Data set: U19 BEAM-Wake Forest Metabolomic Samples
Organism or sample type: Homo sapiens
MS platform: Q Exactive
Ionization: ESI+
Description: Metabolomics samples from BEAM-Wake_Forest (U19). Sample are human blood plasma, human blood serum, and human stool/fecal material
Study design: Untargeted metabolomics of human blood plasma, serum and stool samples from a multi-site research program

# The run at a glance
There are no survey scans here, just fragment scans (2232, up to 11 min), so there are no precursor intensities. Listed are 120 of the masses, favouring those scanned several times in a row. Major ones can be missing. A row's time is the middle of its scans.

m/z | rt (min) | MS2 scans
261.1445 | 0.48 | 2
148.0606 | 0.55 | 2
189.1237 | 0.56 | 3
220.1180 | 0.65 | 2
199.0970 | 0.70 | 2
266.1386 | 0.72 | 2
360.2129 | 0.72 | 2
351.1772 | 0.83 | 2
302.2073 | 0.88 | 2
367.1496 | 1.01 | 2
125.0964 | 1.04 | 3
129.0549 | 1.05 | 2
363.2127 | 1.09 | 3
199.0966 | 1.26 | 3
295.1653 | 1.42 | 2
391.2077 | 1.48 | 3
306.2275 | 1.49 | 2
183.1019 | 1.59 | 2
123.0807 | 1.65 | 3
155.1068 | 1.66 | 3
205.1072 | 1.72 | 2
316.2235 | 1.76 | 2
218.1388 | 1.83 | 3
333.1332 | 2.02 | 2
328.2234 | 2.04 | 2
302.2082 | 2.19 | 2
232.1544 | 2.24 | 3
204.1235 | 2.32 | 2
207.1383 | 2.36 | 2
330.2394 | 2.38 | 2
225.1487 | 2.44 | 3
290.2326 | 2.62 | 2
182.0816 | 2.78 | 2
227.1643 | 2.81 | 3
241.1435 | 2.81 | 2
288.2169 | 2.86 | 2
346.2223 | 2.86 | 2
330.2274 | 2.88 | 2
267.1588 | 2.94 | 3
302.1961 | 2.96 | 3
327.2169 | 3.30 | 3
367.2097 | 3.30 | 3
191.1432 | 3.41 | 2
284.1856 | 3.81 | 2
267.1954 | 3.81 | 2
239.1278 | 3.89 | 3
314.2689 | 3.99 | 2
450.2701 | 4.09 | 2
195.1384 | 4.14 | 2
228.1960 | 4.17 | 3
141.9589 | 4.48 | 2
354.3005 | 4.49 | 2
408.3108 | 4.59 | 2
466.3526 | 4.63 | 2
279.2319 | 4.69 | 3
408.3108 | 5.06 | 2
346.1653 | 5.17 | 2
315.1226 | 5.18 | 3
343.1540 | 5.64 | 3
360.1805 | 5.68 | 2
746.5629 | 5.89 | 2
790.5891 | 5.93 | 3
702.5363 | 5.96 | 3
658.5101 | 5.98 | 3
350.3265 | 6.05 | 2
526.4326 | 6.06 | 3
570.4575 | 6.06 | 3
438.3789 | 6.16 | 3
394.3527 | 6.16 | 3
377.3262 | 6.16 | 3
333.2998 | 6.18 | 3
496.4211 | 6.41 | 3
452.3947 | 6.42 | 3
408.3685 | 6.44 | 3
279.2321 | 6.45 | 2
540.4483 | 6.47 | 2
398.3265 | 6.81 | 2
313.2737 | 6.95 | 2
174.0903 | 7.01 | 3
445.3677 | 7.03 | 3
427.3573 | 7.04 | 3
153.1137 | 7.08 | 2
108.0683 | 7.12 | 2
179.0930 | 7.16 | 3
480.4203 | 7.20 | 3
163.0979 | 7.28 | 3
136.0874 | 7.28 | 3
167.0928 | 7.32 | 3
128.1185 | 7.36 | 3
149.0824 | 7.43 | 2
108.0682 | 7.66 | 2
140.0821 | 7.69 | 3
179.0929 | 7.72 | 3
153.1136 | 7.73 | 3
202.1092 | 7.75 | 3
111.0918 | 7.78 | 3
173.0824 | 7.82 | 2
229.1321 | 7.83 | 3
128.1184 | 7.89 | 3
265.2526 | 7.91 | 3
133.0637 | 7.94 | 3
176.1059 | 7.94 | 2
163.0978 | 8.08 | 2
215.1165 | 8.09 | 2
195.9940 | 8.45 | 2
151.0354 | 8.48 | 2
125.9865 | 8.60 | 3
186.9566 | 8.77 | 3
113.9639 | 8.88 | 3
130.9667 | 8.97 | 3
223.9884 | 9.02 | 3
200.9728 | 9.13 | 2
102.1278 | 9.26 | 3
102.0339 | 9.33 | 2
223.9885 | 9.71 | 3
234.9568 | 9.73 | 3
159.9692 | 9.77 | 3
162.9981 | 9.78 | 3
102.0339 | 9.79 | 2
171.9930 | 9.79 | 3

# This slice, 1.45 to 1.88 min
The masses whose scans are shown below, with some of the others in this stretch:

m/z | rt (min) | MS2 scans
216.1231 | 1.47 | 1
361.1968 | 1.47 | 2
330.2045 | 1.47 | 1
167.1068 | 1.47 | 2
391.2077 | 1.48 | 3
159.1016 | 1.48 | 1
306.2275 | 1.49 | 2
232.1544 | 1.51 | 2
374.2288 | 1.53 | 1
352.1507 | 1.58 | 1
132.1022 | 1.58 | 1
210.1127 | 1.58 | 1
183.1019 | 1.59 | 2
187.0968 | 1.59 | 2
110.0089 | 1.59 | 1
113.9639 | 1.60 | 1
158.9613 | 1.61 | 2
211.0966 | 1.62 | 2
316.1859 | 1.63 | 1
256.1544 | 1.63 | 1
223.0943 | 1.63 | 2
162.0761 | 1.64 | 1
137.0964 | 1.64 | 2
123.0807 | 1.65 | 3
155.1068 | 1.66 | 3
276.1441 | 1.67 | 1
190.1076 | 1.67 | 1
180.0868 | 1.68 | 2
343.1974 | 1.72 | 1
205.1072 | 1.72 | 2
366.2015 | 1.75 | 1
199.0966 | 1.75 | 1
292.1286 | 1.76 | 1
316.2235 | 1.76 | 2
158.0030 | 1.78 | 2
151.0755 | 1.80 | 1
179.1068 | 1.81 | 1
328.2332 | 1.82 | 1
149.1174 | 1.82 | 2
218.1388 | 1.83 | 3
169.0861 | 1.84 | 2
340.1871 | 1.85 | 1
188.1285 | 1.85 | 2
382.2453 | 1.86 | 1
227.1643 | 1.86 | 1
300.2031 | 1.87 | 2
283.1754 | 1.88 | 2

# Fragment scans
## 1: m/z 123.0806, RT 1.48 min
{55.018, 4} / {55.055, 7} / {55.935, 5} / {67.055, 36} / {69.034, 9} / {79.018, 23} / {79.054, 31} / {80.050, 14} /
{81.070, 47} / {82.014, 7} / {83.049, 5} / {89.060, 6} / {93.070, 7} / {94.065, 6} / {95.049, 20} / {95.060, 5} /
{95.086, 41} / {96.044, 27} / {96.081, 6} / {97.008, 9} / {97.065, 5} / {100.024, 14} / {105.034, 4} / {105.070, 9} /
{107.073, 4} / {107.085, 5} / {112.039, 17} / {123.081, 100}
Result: Ion formula C8H11O+; adduct and structure open. May be an in-source fragment.
Annotated peaks: 123.081 C8H11O+ precursor | 105.070 C8H9+ | 97.065 C6H9O+ | 95.086 C7H11+ | 95.049 C6H7O+ | 93.070 C7H9+ | 83.049 C5H7O+ | 81.070 C6H9+ | 79.054 C6H7+ | 79.018 C5H3O+ | 69.034 C4H5O+ | 67.055 C5H7+ | 55.055 C4H7+ | 55.018 C3H3O+

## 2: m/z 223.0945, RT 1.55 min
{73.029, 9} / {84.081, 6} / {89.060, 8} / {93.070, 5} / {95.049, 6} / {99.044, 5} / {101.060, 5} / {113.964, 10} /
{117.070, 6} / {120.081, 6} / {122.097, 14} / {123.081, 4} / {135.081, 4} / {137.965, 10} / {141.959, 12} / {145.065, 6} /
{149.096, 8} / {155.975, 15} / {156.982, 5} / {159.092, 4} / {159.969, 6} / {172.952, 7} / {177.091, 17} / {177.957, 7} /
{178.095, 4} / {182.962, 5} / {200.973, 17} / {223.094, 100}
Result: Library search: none. No formula scored well. Fragments with one fitting formula: 159.092 C10H11N2+, 123.081 C8H11O+, 120.081 C8H10N+, 101.060 C5H9O2+, 99.044 C5H7O2+, 95.049 C6H7O+, 93.070 C7H9+, 89.060 C4H9O2+, 84.081 C5H10N+, 73.029 C3H5O2+. Often a marker: 159.092 (tryptophan immonium), 120.081 (phenylalanine immonium), 89.060 (polyethylene glycol unit); isomers are possible.

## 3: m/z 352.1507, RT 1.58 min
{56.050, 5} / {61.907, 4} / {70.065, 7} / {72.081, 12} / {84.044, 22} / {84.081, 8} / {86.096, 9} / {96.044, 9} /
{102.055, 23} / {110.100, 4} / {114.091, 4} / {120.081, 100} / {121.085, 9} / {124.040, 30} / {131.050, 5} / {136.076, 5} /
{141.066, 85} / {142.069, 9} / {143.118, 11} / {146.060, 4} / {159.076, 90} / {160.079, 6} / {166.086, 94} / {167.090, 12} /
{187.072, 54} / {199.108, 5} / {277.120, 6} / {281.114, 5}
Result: [M+H]+ of C16H21N3O6; a weak lead is Gly-Glu-Phe, NCC(=O)NC(CCC(=O)O)C(=O)NC(Cc1ccccc1)C(=O)O or something close to it. Likely class: Carboxylic acids and derivatives.
Annotated peaks: 281.114 C13H17N2O5+ | 277.120 C14H17N2O4+ | 199.108 C9H15N2O3+ | 187.072 C7H11N2O4+ | 166.086 C9H12NO2+ | 159.076 C6H11N2O3+ | 146.060 C9H8NO+ | 143.118 C7H15N2O+ | 141.066 C6H9N2O2+ | 136.076 C8H10NO+ | 131.050 C9H7O+ | 124.040 C6H6NO2+ | 120.081 C8H10N+ | 114.091 C6H12NO+ | 102.055 C4H8NO2+ | 96.044 C5H6NO+ | 86.096 C5H12N+ | 84.081 C5H10N+ | 84.044 C4H6NO+ | 72.081 C4H10N+ | 70.065 C4H8N+ | 56.050 C3H6N+

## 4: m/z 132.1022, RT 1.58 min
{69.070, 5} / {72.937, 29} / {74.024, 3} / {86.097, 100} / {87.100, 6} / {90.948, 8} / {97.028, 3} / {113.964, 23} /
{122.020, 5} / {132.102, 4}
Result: Ion C6H14NO2+, likely [M+H]+ of C6H13NO2; structure open. Likely class: Carboxylic acids and derivatives.
Annotated peaks: 132.102 C6H14NO2+ precursor | 86.097 C5H12N+ | 69.070 C5H9+
Structure candidates for C6H13NO2 [M+H]+, most likely first: Leucine, CC(C)CC(N)C(=O)O, p=0.23 | Isoleucine, CCC(C)C(N)C(=O)O, p=0.12 | Norleucine, CCCCC(N)C(=O)O, p=0.05 | something else, p=0.60

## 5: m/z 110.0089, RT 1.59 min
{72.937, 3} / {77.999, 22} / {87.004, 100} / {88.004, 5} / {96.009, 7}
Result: Likely magnesium adduct ion: MgC3H4NO2+.

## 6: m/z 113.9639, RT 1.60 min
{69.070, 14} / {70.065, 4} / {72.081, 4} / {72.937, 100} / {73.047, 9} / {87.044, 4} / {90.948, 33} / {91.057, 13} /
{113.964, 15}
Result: Likely iron adduct ion: FeC2H4NO+.

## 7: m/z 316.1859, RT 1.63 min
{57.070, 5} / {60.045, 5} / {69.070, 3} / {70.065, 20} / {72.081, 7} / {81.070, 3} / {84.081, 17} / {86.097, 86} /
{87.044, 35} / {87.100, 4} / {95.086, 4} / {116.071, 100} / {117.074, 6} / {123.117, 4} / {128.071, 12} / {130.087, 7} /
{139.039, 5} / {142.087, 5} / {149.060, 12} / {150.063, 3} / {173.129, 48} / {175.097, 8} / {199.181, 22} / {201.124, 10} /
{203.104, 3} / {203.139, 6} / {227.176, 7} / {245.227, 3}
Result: Ion C14H26N3O5+, likely [M+H]+ of C14H25N3O5; structure open. Likely class: Carboxylic acids and derivatives.
Annotated peaks: 227.176 C12H23N2O2+ | 203.139 C9H19N2O3+ | 201.124 C9H17N2O3+ | 199.181 C11H23N2O+ | 175.097 C8H15O4+ | 173.129 C8H17N2O2+ | 149.060 C9H9O2+ | 142.087 C7H12NO2+ | 139.039 C7H7O3+ | 130.087 C6H12NO2+ | 128.071 C6H10NO2+ | 123.117 C9H15+ | 116.071 C5H10NO2+ | 87.044 C4H7O2+ | 86.097 C5H12N+ | 84.081 C5H10N+ | 72.081 C4H10N+ | 70.065 C4H8N+ | 60.045 C2H6NO+ | 57.070 C4H9+
Structure candidates for C14H25N3O5 [M+H]+, most likely first: Ser-Ile-Pro, CCC(C)C(NC(=O)C(N)CO)C(=O)N1CCCC1C(=O)O, p=0.17 | Ser-Leu-Pro, CC(C)CC(NC(=O)C(N)CO)C(=O)N1CCCC1C(=O)O, p=0.05 | Ile-Ser-Pro, CCC(C)C(N)C(=O)NC(CO)C(=O)N1CCCC1C(=O)O, p=0.05 | something else, p=0.73

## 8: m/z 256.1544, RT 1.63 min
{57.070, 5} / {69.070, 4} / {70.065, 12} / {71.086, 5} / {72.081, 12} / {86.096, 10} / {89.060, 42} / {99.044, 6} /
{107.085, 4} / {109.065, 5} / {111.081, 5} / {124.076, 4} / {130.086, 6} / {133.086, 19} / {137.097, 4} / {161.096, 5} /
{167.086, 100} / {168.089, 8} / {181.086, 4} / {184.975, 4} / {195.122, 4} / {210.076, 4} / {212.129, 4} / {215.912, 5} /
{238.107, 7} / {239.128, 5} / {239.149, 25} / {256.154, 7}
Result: Ion formula C13H22NO4+; adduct and structure open. A better scan would help confirm this.
Annotated peaks: 256.154 C13H22NO4+ precursor | 239.128 C13H19O4+ | 181.086 C10H13O3+ | 167.086 C13H11+ | 161.096 C11H13O+ | 133.086 C6H13O3+ | 130.086 C6H12NO2+ | 111.081 C7H11O+ | 109.065 C7H9O+ | 99.044 C5H7O2+ | 89.060 C4H9O2+ | 86.096 C5H12N+ | 72.081 C4H10N+ | 71.086 C5H11+ | 70.065 C4H8N+ | 69.070 C5H9+ | 57.070 C4H9+

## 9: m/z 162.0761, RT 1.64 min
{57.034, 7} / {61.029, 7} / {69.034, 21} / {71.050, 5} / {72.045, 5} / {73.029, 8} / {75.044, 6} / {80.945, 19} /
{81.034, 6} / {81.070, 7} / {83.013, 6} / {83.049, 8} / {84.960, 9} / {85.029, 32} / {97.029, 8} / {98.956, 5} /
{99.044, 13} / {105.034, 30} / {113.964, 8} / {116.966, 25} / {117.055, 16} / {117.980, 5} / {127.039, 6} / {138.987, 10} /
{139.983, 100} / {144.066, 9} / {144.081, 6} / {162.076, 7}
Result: Ion formula probably C6H12NO4+. Much of the strong signal is not assigned to this ion.

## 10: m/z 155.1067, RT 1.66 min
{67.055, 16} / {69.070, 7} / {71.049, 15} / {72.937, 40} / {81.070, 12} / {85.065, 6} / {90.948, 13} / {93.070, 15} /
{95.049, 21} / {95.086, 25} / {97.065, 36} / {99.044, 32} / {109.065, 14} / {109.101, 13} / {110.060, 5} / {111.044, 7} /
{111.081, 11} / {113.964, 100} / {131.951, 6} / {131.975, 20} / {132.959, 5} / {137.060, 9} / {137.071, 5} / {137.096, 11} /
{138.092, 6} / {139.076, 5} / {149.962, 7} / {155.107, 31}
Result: Ion C9H15O2+, likely [M+H]+ of C9H14O2; structure open.
Annotated peaks: 155.107 C9H15O2+ precursor | 139.076 C8H11O2+ | 137.096 C9H13O+ | 111.081 C7H11O+ | 111.044 C6H7O2+ | 109.101 C8H13+ | 109.065 C7H9O+ | 99.044 C5H7O2+ | 97.065 C6H9O+ | 95.086 C7H11+ | 95.049 C6H7O+ | 93.070 C7H9+ | 85.065 C5H9O+ | 81.070 C6H9+ | 71.049 C4H7O+ | 69.070 C5H9+ | 67.055 C5H7+

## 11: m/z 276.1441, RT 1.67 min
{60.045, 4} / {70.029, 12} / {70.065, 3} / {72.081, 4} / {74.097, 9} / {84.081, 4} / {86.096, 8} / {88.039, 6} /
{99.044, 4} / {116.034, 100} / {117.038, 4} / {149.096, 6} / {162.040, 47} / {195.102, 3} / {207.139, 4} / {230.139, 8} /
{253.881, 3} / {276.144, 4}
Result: Ion formula probably C12H22NO6+.
Annotated peaks: 276.144 C12H22NO6+ precursor | 230.139 C11H20NO4+ | 162.040 C5H8NO5+ | 149.096 C10H13O+ | 116.034 C4H6NO3+ | 88.039 C3H6NO2+ | 86.096 C5H12N+ | 74.097 C4H12N+ | 70.029 C3H4NO+ | 60.045 C2H6NO+

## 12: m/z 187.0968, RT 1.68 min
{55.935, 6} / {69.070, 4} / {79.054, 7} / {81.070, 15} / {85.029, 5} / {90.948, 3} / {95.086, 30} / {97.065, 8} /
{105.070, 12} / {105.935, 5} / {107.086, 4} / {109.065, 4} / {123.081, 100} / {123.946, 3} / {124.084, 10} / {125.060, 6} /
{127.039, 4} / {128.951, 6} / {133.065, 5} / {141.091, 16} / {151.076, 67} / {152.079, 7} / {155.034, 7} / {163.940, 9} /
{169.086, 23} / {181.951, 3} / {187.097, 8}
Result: Ion formula C9H15O4+; adduct and structure open.
Annotated peaks: 187.097 C9H15O4+ precursor | 169.086 C9H13O3+ | 151.076 C9H11O2+ | 141.091 C8H13O2+ | 133.065 C9H9O+ | 127.039 C6H7O3+ | 125.060 C7H9O2+ | 123.081 C8H11O+ | 105.070 C8H9+ | 97.065 C6H9O+ | 95.086 C7H11+ | 85.029 C4H5O2+ | 81.070 C6H9+ | 79.054 C6H7+ | 69.070 C5H9+

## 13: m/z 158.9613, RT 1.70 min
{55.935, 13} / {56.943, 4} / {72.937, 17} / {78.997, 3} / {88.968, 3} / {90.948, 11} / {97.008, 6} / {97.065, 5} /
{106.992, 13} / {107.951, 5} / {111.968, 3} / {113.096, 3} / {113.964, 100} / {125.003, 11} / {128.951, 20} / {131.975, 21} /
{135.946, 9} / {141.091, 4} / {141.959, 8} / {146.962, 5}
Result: Reads as salt cluster ion.

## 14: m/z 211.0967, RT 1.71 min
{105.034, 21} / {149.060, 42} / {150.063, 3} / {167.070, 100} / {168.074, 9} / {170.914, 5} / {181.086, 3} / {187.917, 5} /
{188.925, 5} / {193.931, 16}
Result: Ion formula probably C11H15O4+.
Annotated peaks: 167.070 C9H11O3+ | 149.060 C9H9O2+ | 105.034 C7H5O+

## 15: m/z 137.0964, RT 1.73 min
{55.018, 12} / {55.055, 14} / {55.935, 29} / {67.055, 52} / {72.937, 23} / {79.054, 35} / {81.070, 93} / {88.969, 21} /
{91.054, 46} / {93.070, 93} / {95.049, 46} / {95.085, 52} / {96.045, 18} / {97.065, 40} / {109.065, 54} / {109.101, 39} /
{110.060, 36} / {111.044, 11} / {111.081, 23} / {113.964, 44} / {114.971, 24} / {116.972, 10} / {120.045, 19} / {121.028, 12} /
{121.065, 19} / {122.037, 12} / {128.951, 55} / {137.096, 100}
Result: Elutes with scan 10, and the two masses fit one molecule, C9H14O2, as [M+H]+ there and [M+H-H2O]+ here. So this ion is probably C9H13O+.
Annotated peaks: 137.096 C9H13O+ precursor | 121.065 C8H9O+ | 111.081 C7H11O+ | 109.101 C8H13+ | 109.065 C7H9O+ | 97.065 C6H9O+ | 95.085 C7H11+ | 95.049 C6H7O+ | 93.070 C7H9+ | 91.054 C7H7+ | 81.070 C6H9+ | 79.054 C6H7+ | 67.055 C5H7+ | 55.055 C4H7+ | 55.018 C3H3O+

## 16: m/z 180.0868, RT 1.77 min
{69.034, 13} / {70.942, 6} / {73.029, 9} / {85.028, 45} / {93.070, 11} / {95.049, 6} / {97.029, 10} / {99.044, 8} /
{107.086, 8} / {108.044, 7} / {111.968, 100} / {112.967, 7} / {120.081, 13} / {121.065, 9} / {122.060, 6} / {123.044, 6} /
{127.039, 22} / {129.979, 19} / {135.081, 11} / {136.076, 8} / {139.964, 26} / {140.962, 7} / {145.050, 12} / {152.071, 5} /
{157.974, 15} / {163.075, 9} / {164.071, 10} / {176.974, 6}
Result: Ion C6H14NO5+, likely [M+NH4]+ of C6H10O5; structure open. Much of the strong signal is not assigned to this ion.

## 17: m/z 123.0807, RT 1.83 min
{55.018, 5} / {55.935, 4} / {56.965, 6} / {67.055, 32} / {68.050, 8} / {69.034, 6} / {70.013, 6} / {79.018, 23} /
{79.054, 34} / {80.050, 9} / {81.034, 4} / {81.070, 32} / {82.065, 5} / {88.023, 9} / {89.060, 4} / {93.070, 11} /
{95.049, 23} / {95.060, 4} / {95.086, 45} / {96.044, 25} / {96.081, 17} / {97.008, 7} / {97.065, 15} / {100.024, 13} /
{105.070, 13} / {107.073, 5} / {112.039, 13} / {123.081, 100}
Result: Ion C8H11O+, likely [M+H]+ of C8H10O; structure open.
Annotated peaks: 123.081 C8H11O+ precursor | 105.070 C8H9+ | 97.065 C6H9O+ | 95.086 C7H11+ | 95.049 C6H7O+ | 93.070 C7H9+ | 81.070 C6H9+ | 81.034 C5H5O+ | 79.054 C6H7+ | 79.018 C5H3O+ | 69.034 C4H5O+ | 67.055 C5H7+ | 55.018 C3H3O+

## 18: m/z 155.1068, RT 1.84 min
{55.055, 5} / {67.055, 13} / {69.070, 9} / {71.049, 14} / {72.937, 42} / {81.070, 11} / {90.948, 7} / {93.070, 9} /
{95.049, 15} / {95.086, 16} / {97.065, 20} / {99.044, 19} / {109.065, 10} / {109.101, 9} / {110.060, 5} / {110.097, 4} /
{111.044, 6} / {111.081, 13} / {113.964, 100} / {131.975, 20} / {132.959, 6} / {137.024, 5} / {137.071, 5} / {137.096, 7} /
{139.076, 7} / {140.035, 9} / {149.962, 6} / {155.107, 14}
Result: Ion C9H15O2+, likely [M+H]+ of C9H14O2; structure open. Much of the strong signal is not assigned to this ion.

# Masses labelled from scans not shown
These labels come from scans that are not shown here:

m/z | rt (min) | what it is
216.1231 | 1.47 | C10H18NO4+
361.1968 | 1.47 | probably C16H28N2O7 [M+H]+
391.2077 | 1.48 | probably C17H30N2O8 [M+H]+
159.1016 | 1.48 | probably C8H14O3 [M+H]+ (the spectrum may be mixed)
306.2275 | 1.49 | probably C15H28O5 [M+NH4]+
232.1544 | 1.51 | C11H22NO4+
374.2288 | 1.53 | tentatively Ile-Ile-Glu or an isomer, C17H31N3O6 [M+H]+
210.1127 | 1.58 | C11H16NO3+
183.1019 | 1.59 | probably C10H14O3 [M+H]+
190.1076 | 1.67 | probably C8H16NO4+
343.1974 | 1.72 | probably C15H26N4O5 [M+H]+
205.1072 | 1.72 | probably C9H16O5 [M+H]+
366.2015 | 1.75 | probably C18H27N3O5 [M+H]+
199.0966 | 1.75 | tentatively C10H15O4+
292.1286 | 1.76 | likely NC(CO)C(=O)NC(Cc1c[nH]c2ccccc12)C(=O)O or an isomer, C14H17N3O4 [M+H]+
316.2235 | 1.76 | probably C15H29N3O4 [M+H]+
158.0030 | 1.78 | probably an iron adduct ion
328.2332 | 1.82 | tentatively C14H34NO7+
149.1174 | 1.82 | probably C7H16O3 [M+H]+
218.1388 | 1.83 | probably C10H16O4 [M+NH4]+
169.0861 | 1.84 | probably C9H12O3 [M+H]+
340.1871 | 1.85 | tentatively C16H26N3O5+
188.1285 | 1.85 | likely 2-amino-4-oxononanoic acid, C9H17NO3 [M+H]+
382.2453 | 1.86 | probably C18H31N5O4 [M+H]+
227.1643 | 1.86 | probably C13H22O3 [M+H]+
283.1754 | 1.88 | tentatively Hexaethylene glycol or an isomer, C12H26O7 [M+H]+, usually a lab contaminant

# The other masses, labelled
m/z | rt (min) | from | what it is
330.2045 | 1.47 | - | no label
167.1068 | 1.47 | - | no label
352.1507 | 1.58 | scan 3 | tentatively Gly-Glu-Phe or an isomer, C16H21N3O6 [M+H]+
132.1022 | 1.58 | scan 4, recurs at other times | probably C6H13NO2 [M+H]+ (perhaps background, or a peak's tail)
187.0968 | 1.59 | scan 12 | C9H15O4+
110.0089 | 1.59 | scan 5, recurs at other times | probably a magnesium adduct ion (perhaps background, or a peak's tail)
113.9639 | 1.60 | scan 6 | probably an iron adduct ion
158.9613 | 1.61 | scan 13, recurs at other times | probably a salt cluster ion (perhaps background, or a peak's tail)
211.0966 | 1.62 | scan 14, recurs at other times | tentatively C11H15O4+ (perhaps background, or a peak's tail)
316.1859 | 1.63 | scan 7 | probably C14H25N3O5 [M+H]+
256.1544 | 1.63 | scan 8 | probably C13H22NO4+
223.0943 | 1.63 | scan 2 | no label
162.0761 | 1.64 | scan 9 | tentatively C6H12NO4+ (the spectrum may be mixed)
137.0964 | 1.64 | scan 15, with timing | probably [M+H-H2O]+ of the molecule that gives 155.1068 (C9H14O2)
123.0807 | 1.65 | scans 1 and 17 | probably C8H10O [M+H]+
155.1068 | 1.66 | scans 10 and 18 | probably C9H14O2 [M+H]+
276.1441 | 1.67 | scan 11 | tentatively C12H22NO6+
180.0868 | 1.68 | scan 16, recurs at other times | probably C6H10O5 [M+NH4]+ (the spectrum may be mixed) (perhaps background, or a peak's tail)
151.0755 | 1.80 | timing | probably [M+H-H2O]+ of the molecule that gives 169.0861 (C9H12O3)
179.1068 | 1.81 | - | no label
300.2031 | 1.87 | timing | probably [M+NH4]+ of the molecule that gives 283.1754 (tentatively Hexaethylene glycol or an isomer), usually a lab contaminant

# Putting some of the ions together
- At 1.66 min, 2 masses probably come from one molecule, C9H14O2: 155.1068 [M+H]+ and 137.0964 [M+H-H2O]+.
- At 1.84 min, 2 masses probably come from one molecule, C9H12O3: 169.0861 [M+H]+ and 151.0755 [M+H-H2O]+.
- At 1.88 min, 2 masses probably come from one molecule, tentatively Hexaethylene glycol or an isomer (C12H26O7), usually a lab contaminant: 283.1754 [M+H]+ and 300.2031 [M+NH4]+.